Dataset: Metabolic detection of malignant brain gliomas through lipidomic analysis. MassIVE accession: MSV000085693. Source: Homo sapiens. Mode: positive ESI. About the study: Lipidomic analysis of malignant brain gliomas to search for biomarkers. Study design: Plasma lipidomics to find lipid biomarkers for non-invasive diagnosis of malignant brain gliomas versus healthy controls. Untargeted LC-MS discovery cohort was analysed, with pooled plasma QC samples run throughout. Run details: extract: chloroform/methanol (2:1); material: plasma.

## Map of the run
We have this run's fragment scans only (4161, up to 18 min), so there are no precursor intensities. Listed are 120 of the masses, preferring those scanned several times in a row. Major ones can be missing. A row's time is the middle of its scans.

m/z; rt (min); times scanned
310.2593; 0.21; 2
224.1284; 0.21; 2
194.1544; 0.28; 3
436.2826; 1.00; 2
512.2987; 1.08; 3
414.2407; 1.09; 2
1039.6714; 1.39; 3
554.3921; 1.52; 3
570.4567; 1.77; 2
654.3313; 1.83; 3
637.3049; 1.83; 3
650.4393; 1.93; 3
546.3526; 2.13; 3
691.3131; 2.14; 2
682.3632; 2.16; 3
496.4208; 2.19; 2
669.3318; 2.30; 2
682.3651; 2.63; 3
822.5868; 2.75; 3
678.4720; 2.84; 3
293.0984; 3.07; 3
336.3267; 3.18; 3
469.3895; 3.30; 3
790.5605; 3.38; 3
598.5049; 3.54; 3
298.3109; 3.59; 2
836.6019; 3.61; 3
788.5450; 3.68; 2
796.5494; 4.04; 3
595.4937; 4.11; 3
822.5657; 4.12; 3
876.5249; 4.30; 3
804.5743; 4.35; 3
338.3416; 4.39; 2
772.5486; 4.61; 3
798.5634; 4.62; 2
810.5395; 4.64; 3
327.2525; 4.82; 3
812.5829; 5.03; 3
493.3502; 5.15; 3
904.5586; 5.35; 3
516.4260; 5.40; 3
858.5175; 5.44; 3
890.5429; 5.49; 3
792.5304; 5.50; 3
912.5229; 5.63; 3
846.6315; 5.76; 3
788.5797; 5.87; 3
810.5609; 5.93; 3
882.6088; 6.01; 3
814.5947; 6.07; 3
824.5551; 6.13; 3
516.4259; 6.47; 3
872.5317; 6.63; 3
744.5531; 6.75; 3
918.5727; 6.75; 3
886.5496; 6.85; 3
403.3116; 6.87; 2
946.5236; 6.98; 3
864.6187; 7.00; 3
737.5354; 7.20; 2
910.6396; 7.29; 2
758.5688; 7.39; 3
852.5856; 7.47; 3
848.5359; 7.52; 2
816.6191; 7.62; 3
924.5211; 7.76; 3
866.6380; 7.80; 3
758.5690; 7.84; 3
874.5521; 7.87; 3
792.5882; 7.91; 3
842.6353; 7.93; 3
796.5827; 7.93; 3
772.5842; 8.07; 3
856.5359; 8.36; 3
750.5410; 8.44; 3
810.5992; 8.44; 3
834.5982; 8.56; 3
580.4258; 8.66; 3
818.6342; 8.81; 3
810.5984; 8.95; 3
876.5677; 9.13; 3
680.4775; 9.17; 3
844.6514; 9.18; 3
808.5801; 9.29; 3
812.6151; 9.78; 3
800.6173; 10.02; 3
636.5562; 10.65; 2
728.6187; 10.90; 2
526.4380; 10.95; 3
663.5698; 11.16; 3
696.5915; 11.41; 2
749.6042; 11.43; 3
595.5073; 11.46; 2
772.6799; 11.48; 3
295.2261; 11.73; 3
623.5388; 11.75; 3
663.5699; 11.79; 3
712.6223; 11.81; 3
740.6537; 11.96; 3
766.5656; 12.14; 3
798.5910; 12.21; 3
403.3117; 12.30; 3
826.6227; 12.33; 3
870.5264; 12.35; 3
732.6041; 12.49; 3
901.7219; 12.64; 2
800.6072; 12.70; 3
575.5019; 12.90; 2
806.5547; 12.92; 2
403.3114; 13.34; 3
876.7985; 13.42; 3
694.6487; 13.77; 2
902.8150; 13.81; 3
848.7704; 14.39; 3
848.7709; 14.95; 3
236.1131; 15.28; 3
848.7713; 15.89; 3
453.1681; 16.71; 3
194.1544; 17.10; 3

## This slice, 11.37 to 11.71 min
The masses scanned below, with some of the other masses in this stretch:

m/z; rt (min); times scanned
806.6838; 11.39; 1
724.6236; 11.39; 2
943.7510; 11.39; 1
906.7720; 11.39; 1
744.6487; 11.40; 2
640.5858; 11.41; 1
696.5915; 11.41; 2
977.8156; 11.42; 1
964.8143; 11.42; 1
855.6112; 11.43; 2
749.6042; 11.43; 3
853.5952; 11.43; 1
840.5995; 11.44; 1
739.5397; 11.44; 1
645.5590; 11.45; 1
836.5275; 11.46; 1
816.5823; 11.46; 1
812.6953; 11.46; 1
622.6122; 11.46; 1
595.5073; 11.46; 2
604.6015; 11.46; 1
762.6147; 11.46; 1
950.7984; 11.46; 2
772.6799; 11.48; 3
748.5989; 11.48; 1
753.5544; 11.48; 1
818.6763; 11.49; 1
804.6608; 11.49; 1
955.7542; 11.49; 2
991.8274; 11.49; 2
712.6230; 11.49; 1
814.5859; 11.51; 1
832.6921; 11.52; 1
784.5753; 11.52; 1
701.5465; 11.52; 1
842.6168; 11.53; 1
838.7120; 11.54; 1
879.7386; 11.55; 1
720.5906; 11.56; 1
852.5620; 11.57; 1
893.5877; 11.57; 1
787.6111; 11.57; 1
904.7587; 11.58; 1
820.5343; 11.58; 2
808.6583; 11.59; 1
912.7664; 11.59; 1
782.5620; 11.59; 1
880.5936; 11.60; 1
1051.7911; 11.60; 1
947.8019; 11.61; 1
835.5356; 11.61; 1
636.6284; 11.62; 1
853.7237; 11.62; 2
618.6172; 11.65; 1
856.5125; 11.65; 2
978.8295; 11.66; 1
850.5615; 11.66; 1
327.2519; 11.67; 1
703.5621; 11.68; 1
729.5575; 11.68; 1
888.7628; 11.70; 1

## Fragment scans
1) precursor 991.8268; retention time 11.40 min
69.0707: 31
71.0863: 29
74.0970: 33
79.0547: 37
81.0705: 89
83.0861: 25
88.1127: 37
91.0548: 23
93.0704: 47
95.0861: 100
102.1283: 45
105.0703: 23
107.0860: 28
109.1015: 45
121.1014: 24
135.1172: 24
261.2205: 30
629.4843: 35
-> Fragments with one fitting formula: 135.1172 C10H15+, 121.1014 C9H13+, 109.1015 C8H13+, 107.0860 C8H11+, 105.0703 C8H9+, 102.1283 C6H16N+, 95.0861 C7H11+, 93.0704 C7H9+, 91.0548 C7H7+, 88.1127 C5H14N+, 83.0861 C6H11+, 81.0705 C6H9+, 79.0547 C6H7+, 74.0970 C4H12N+, 71.0863 C5H11+, 69.0707 C5H9+.

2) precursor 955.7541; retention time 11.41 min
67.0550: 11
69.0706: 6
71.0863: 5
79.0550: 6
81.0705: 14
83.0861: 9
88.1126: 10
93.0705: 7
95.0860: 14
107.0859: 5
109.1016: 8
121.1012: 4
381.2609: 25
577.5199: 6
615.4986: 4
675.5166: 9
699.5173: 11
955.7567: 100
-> Ion formula probably C57H104NaO9+. Another ion of the same compound would help confirm this.
Peak assignments:
955.7567 C57H104NaO9+ (precursor)
699.5173 C41H72NaO7+
675.5166 C39H72NaO7+
121.1012 C9H13+
109.1016 C8H13+
107.0859 C8H11+
95.0860 C7H11+
93.0705 C7H9+
83.0861 C6H11+
81.0705 C6H9+
79.0550 C6H7+
71.0863 C5H11+
69.0706 C5H9+
67.0550 C5H7+

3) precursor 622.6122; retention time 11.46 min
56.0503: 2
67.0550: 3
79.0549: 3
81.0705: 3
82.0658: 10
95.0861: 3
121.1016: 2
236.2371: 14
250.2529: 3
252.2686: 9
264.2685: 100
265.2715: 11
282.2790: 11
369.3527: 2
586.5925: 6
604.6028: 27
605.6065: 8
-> Fragments are those of a ceramide. Mass fits Cer 18:1;O2/22:0, C40H79NO3, as [M+H]+. Double-bond positions are not determined.
Peak assignments:
604.6028 C40H78NO2+
586.5925 C40H76NO+
282.2790 C18H36NO+
264.2685 C18H34N+
252.2686 C17H34N+
236.2371 C16H30N+
82.0658 C5H8N+

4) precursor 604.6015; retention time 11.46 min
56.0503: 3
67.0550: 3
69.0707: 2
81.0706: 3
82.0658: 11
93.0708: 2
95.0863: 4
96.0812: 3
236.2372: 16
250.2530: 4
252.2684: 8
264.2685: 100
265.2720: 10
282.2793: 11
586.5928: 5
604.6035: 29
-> Elutes with scan 3, and together they fit one molecule, C40H79NO3, as [M+H]+ there and [M+H-H2O]+ here. That would make the ion C40H78NO2+.
Peak assignments:
604.6035 C40H78NO2+ (precursor)
586.5928 C40H76NO+
282.2793 C18H36NO+
264.2685 C18H34N+
252.2684 C17H34N+
250.2530 C17H32N+
236.2372 C16H30N+
82.0658 C5H8N+

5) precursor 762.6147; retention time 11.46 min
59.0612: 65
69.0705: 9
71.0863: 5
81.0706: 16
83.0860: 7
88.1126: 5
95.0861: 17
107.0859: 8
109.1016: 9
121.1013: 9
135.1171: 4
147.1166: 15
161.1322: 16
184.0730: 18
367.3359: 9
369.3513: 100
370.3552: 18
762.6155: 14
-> Fragments with one fitting formula: 121.1013 C9H13+, 109.1016 C8H13+, 107.0859 C8H11+, 95.0861 C7H11+, 83.0860 C6H11+, 81.0706 C6H9+, 69.0705 C5H9+, 59.0612 C2H7N2+.

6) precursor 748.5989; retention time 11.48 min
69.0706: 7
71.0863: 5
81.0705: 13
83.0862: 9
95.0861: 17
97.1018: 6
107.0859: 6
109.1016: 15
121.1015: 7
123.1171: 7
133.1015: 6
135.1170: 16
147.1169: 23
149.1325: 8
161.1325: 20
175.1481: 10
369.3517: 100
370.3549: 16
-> Fragments with one fitting formula: 149.1325 C11H17+, 147.1169 C11H15+, 135.1170 C10H15+, 133.1015 C10H13+, 123.1171 C9H15+, 121.1015 C9H13+, 109.1016 C8H13+, 107.0859 C8H11+, 97.1018 C7H13+, 95.0861 C7H11+, 83.0862 C6H11+, 81.0705 C6H9+, 71.0863 C5H11+, 69.0706 C5H9+.

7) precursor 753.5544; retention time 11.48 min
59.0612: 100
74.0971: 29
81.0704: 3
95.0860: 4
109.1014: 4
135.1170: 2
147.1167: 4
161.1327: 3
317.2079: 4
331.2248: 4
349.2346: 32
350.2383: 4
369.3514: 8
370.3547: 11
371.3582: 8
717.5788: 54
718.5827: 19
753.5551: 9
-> Precursor loses HCl to 717.5788. Fragments with one fitting formula: 74.0971 C4H12N+, 59.0612 C2H7N2+.

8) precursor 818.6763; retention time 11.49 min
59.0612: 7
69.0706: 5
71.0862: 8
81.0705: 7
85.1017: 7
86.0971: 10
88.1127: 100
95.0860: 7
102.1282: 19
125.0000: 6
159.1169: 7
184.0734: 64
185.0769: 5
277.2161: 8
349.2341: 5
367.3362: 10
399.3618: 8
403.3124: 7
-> Fragments with one fitting formula: 102.1282 C6H16N+, 95.0860 C7H11+, 88.1127 C5H14N+, 86.0971 C5H12N+, 85.1017 C6H13+, 81.0705 C6H9+, 71.0862 C5H11+, 69.0706 C5H9+, 59.0612 C2H7N2+.

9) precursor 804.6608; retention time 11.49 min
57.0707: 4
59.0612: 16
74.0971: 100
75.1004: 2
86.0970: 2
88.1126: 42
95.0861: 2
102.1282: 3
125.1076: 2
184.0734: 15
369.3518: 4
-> Fragments with one fitting formula: 88.1126 C5H14N+, 74.0971 C4H12N+, 59.0612 C2H7N2+.

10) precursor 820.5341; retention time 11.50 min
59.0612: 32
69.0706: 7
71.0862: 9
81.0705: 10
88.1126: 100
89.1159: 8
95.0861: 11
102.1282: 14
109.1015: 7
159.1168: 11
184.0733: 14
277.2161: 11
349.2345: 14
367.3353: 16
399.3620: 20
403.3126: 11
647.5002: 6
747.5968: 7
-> Fragments with one fitting formula: 109.1015 C8H13+, 102.1282 C6H16N+, 95.0861 C7H11+, 88.1126 C5H14N+, 81.0705 C6H9+, 71.0862 C5H11+, 69.0706 C5H9+, 59.0612 C2H7N2+.

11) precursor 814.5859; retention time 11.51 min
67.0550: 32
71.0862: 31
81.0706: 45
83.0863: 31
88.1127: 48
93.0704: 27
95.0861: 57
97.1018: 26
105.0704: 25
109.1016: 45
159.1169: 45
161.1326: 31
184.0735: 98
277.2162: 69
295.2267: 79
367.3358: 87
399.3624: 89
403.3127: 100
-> Fragments with one fitting formula: 159.1169 C12H15+, 109.1016 C8H13+, 105.0704 C8H9+, 97.1018 C7H13+, 95.0861 C7H11+, 93.0704 C7H9+, 88.1127 C5H14N+, 83.0863 C6H11+, 81.0706 C6H9+, 71.0862 C5H11+, 67.0550 C5H7+.

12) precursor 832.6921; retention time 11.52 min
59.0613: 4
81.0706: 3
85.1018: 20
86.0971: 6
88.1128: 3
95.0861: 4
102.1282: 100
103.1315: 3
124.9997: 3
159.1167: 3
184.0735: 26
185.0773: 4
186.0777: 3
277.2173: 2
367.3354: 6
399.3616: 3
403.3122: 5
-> Fragments with one fitting formula: 102.1282 C6H16N+, 86.0971 C5H12N+, 85.1018 C6H13+.

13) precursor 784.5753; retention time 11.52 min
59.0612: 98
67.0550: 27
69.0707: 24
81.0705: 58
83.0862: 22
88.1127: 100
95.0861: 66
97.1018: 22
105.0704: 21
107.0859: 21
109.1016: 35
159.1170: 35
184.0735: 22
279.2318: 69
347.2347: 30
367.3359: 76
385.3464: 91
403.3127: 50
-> Fragments with one fitting formula: 159.1170 C12H15+, 109.1016 C8H13+, 107.0859 C8H11+, 105.0704 C8H9+, 97.1018 C7H13+, 95.0861 C7H11+, 88.1127 C5H14N+, 83.0862 C6H11+, 81.0705 C6H9+, 69.0707 C5H9+, 67.0550 C5H7+, 59.0612 C2H7N2+.

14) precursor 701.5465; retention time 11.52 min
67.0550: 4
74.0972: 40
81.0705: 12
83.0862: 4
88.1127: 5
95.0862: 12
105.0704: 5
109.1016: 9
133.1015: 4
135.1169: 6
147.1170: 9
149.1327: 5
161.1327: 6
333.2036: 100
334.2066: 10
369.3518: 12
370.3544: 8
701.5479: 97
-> Ion C45H74NaO4+, likely [M+Na]+ of C45H74O4; structure open. Likely class: Steroids and steroid derivatives. Another ion of the same compound would help confirm this.
Peak assignments:
701.5479 C45H74NaO4+ (precursor)
333.2036 C18H30NaO4+
161.1327 C12H17+
149.1327 C11H17+
147.1170 C11H15+
135.1169 C10H15+
133.1015 C10H13+
109.1016 C8H13+
105.0704 C8H9+
95.0862 C7H11+
83.0862 C6H11+
81.0705 C6H9+
67.0550 C5H7+

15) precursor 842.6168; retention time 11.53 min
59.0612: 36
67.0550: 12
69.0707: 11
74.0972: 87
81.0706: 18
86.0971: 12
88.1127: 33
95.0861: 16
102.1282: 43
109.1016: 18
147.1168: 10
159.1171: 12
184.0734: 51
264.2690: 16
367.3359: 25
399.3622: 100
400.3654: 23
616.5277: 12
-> Fragments with one fitting formula: 159.1171 C12H15+, 109.1016 C8H13+, 102.1282 C6H16N+, 95.0861 C7H11+, 88.1127 C5H14N+, 86.0971 C5H12N+, 81.0706 C6H9+, 74.0972 C4H12N+, 69.0707 C5H9+, 67.0550 C5H7+, 59.0612 C2H7N2+.

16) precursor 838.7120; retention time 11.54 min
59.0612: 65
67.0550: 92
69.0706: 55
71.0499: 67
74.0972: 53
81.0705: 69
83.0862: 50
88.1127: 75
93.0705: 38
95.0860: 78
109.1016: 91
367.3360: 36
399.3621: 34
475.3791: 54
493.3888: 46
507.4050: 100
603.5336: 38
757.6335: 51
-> Fragments with one fitting formula: 109.1016 C8H13+, 95.0860 C7H11+, 93.0705 C7H9+, 88.1127 C5H14N+, 83.0862 C6H11+, 81.0705 C6H9+, 74.0972 C4H12N+, 69.0706 C5H9+, 67.0550 C5H7+, 59.0612 C2H7N2+.

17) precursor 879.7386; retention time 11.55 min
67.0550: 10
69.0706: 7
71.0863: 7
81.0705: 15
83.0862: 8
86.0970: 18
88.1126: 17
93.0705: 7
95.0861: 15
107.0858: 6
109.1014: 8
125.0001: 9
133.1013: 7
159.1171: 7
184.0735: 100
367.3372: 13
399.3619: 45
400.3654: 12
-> Fragments with one fitting formula: 159.1171 C12H15+, 133.1013 C10H13+, 109.1014 C8H13+, 107.0858 C8H11+, 95.0861 C7H11+, 93.0705 C7H9+, 88.1126 C5H14N+, 86.0970 C5H12N+, 83.0862 C6H11+, 81.0705 C6H9+, 71.0863 C5H11+, 69.0706 C5H9+, 67.0550 C5H7+.

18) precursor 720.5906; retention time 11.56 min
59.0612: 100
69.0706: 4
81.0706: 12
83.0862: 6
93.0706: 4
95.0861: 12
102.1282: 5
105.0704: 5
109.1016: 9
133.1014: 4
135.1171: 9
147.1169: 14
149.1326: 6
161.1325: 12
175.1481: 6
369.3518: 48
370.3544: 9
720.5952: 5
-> Ion formula probably C47H78NO4+. The call may need more than this one scan. Some main peaks are unassigned, so the spectrum may be mixed.

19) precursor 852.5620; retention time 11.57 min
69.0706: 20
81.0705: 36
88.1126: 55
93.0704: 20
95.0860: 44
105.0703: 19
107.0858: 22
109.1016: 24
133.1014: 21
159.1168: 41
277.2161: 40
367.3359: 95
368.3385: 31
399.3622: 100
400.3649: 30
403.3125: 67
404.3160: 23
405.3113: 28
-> Fragments with one fitting formula: 133.1014 C10H13+, 109.1016 C8H13+, 107.0858 C8H11+, 105.0703 C8H9+, 95.0860 C7H11+, 93.0704 C7H9+, 88.1126 C5H14N+, 81.0705 C6H9+, 69.0706 C5H9+.

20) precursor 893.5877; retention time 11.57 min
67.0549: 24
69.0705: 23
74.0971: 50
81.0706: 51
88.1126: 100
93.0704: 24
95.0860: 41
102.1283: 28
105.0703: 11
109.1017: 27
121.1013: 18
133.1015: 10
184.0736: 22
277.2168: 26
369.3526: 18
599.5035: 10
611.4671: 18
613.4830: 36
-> Fragments with one fitting formula: 133.1015 C10H13+, 121.1013 C9H13+, 109.1017 C8H13+, 105.0703 C8H9+, 102.1283 C6H16N+, 95.0860 C7H11+, 93.0704 C7H9+, 88.1126 C5H14N+, 81.0706 C6H9+, 74.0971 C4H12N+, 69.0705 C5H9+, 67.0549 C5H7+.

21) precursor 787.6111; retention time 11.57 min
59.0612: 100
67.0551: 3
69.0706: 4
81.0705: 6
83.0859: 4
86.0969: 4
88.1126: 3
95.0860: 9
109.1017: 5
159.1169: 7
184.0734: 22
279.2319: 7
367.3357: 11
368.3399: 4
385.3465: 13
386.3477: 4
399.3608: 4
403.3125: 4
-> Fragments with one fitting formula: 109.1017 C8H13+, 95.0860 C7H11+, 81.0705 C6H9+, 59.0612 C2H7N2+.

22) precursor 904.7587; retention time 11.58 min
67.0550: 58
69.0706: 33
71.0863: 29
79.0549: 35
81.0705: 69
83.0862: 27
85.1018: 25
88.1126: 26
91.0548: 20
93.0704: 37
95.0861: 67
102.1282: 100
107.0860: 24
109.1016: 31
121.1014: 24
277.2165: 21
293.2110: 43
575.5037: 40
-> The ion is C55H102NO8+.
Peak assignments:
575.5037 C37H67O4+
293.2110 C18H29O3+
277.2165 C18H29O2+
121.1014 C9H13+
109.1016 C8H13+
107.0860 C8H11+
95.0861 C7H11+
93.0704 C7H9+
91.0548 C7H7+
85.1018 C6H13+
83.0862 C6H11+
81.0705 C6H9+
79.0549 C6H7+
71.0863 C5H11+
69.0706 C5H9+
67.0550 C5H7+

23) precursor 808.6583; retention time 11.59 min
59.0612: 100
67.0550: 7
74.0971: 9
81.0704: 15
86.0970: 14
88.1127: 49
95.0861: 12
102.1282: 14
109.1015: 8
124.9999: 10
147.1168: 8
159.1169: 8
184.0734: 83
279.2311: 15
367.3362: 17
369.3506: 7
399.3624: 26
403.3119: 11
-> Fragments with one fitting formula: 109.1015 C8H13+, 102.1282 C6H16N+, 95.0861 C7H11+, 88.1127 C5H14N+, 86.0970 C5H12N+, 81.0704 C6H9+, 74.0971 C4H12N+, 67.0550 C5H7+, 59.0612 C2H7N2+.

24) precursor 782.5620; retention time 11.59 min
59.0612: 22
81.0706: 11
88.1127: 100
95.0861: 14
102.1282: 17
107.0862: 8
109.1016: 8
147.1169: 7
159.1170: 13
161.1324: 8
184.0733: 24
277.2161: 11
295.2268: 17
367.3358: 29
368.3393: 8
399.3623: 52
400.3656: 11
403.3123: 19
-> Fragments with one fitting formula: 159.1170 C12H15+, 147.1169 C11H15+, 109.1016 C8H13+, 107.0862 C8H11+, 102.1282 C6H16N+, 95.0861 C7H11+, 88.1127 C5H14N+, 81.0706 C6H9+, 59.0612 C2H7N2+.

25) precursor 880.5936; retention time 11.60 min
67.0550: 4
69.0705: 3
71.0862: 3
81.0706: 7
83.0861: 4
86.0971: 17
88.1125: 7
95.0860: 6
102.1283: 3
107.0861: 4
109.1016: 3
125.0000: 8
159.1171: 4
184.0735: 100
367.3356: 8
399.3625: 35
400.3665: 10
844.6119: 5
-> Fragments with one fitting formula: 95.0860 C7H11+, 88.1125 C5H14N+, 86.0971 C5H12N+, 81.0706 C6H9+.

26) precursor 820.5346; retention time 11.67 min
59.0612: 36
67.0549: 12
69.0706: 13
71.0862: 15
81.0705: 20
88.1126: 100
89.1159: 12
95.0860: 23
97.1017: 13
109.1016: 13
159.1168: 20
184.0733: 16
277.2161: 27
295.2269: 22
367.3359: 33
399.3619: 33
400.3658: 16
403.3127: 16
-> Fragments with one fitting formula: 109.1016 C8H13+, 97.1017 C7H13+, 95.0860 C7H11+, 88.1126 C5H14N+, 81.0705 C6H9+, 71.0862 C5H11+, 69.0706 C5H9+, 67.0549 C5H7+, 59.0612 C2H7N2+.

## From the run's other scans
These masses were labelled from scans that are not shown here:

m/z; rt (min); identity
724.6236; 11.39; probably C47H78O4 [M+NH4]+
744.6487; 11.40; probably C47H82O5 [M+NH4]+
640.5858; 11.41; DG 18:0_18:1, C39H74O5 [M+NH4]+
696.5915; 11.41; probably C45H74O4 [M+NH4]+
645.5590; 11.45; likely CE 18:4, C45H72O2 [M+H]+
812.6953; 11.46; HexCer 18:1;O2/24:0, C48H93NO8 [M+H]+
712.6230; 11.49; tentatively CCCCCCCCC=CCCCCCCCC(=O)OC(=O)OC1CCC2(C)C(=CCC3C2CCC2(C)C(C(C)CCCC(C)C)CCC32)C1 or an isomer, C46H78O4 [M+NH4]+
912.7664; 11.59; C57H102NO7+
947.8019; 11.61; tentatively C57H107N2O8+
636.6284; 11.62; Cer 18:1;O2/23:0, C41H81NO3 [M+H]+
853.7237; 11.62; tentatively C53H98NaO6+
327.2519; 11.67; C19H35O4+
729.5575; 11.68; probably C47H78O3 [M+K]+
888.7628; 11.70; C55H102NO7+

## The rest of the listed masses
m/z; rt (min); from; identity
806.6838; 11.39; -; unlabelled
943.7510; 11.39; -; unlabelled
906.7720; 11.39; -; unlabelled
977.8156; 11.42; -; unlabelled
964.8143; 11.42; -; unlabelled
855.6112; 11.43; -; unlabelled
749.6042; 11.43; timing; probably [M+Na]+ of the molecule that gives 744.6487 (C47H82O5)
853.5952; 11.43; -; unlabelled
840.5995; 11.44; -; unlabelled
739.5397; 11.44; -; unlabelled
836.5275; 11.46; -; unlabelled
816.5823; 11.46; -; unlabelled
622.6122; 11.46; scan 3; Cer 18:1;O2/22:0, C40H79NO3 [M+H]+
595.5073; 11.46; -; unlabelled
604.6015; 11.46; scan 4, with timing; probably [M+H-H2O]+ of the molecule that gives 622.6122 (Cer 18:1;O2/22:0)
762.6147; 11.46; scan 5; unlabelled
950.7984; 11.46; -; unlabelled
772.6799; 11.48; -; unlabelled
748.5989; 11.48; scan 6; unlabelled
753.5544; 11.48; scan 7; unlabelled
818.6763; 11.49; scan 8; unlabelled
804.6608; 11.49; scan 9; unlabelled
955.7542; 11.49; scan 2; tentatively C57H104NaO9+
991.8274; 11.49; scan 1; unlabelled
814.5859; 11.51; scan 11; unlabelled
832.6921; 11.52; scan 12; unlabelled
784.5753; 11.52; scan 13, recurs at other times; unlabelled (perhaps background, or a peak's tail)
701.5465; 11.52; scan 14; probably C45H74O4 [M+Na]+
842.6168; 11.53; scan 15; unlabelled
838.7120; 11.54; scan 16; unlabelled
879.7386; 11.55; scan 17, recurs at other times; unlabelled (perhaps background, or a peak's tail)
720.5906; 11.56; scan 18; tentatively C47H78NO4+ (the spectrum may be mixed)
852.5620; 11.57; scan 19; unlabelled
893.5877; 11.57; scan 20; unlabelled
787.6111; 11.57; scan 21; unlabelled
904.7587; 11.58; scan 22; C55H102NO8+
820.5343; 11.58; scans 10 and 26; unlabelled
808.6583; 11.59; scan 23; unlabelled
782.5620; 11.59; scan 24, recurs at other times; unlabelled (perhaps background, or a peak's tail)
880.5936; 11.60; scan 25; unlabelled
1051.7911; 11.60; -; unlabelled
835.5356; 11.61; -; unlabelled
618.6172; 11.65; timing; probably [M+H-H2O]+ of the molecule that gives 636.6284 (Cer 18:1;O2/23:0)
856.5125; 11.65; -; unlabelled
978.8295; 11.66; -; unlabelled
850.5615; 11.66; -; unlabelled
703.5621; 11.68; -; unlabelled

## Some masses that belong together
- At 11.40 min, 2 masses probably come from one molecule, C47H82O5: 744.6487 [M+NH4]+ and 749.6042 [M+Na]+.
- At 11.46 min, 2 masses probably come from one molecule, Cer 18:1;O2/22:0 (C40H79NO3): 622.6122 [M+H]+ and 604.6015 [M+H-H2O]+.
- At 11.62 min, 2 masses probably come from one molecule, Cer 18:1;O2/23:0 (C41H81NO3): 636.6284 [M+H]+ and 618.6172 [M+H-H2O]+.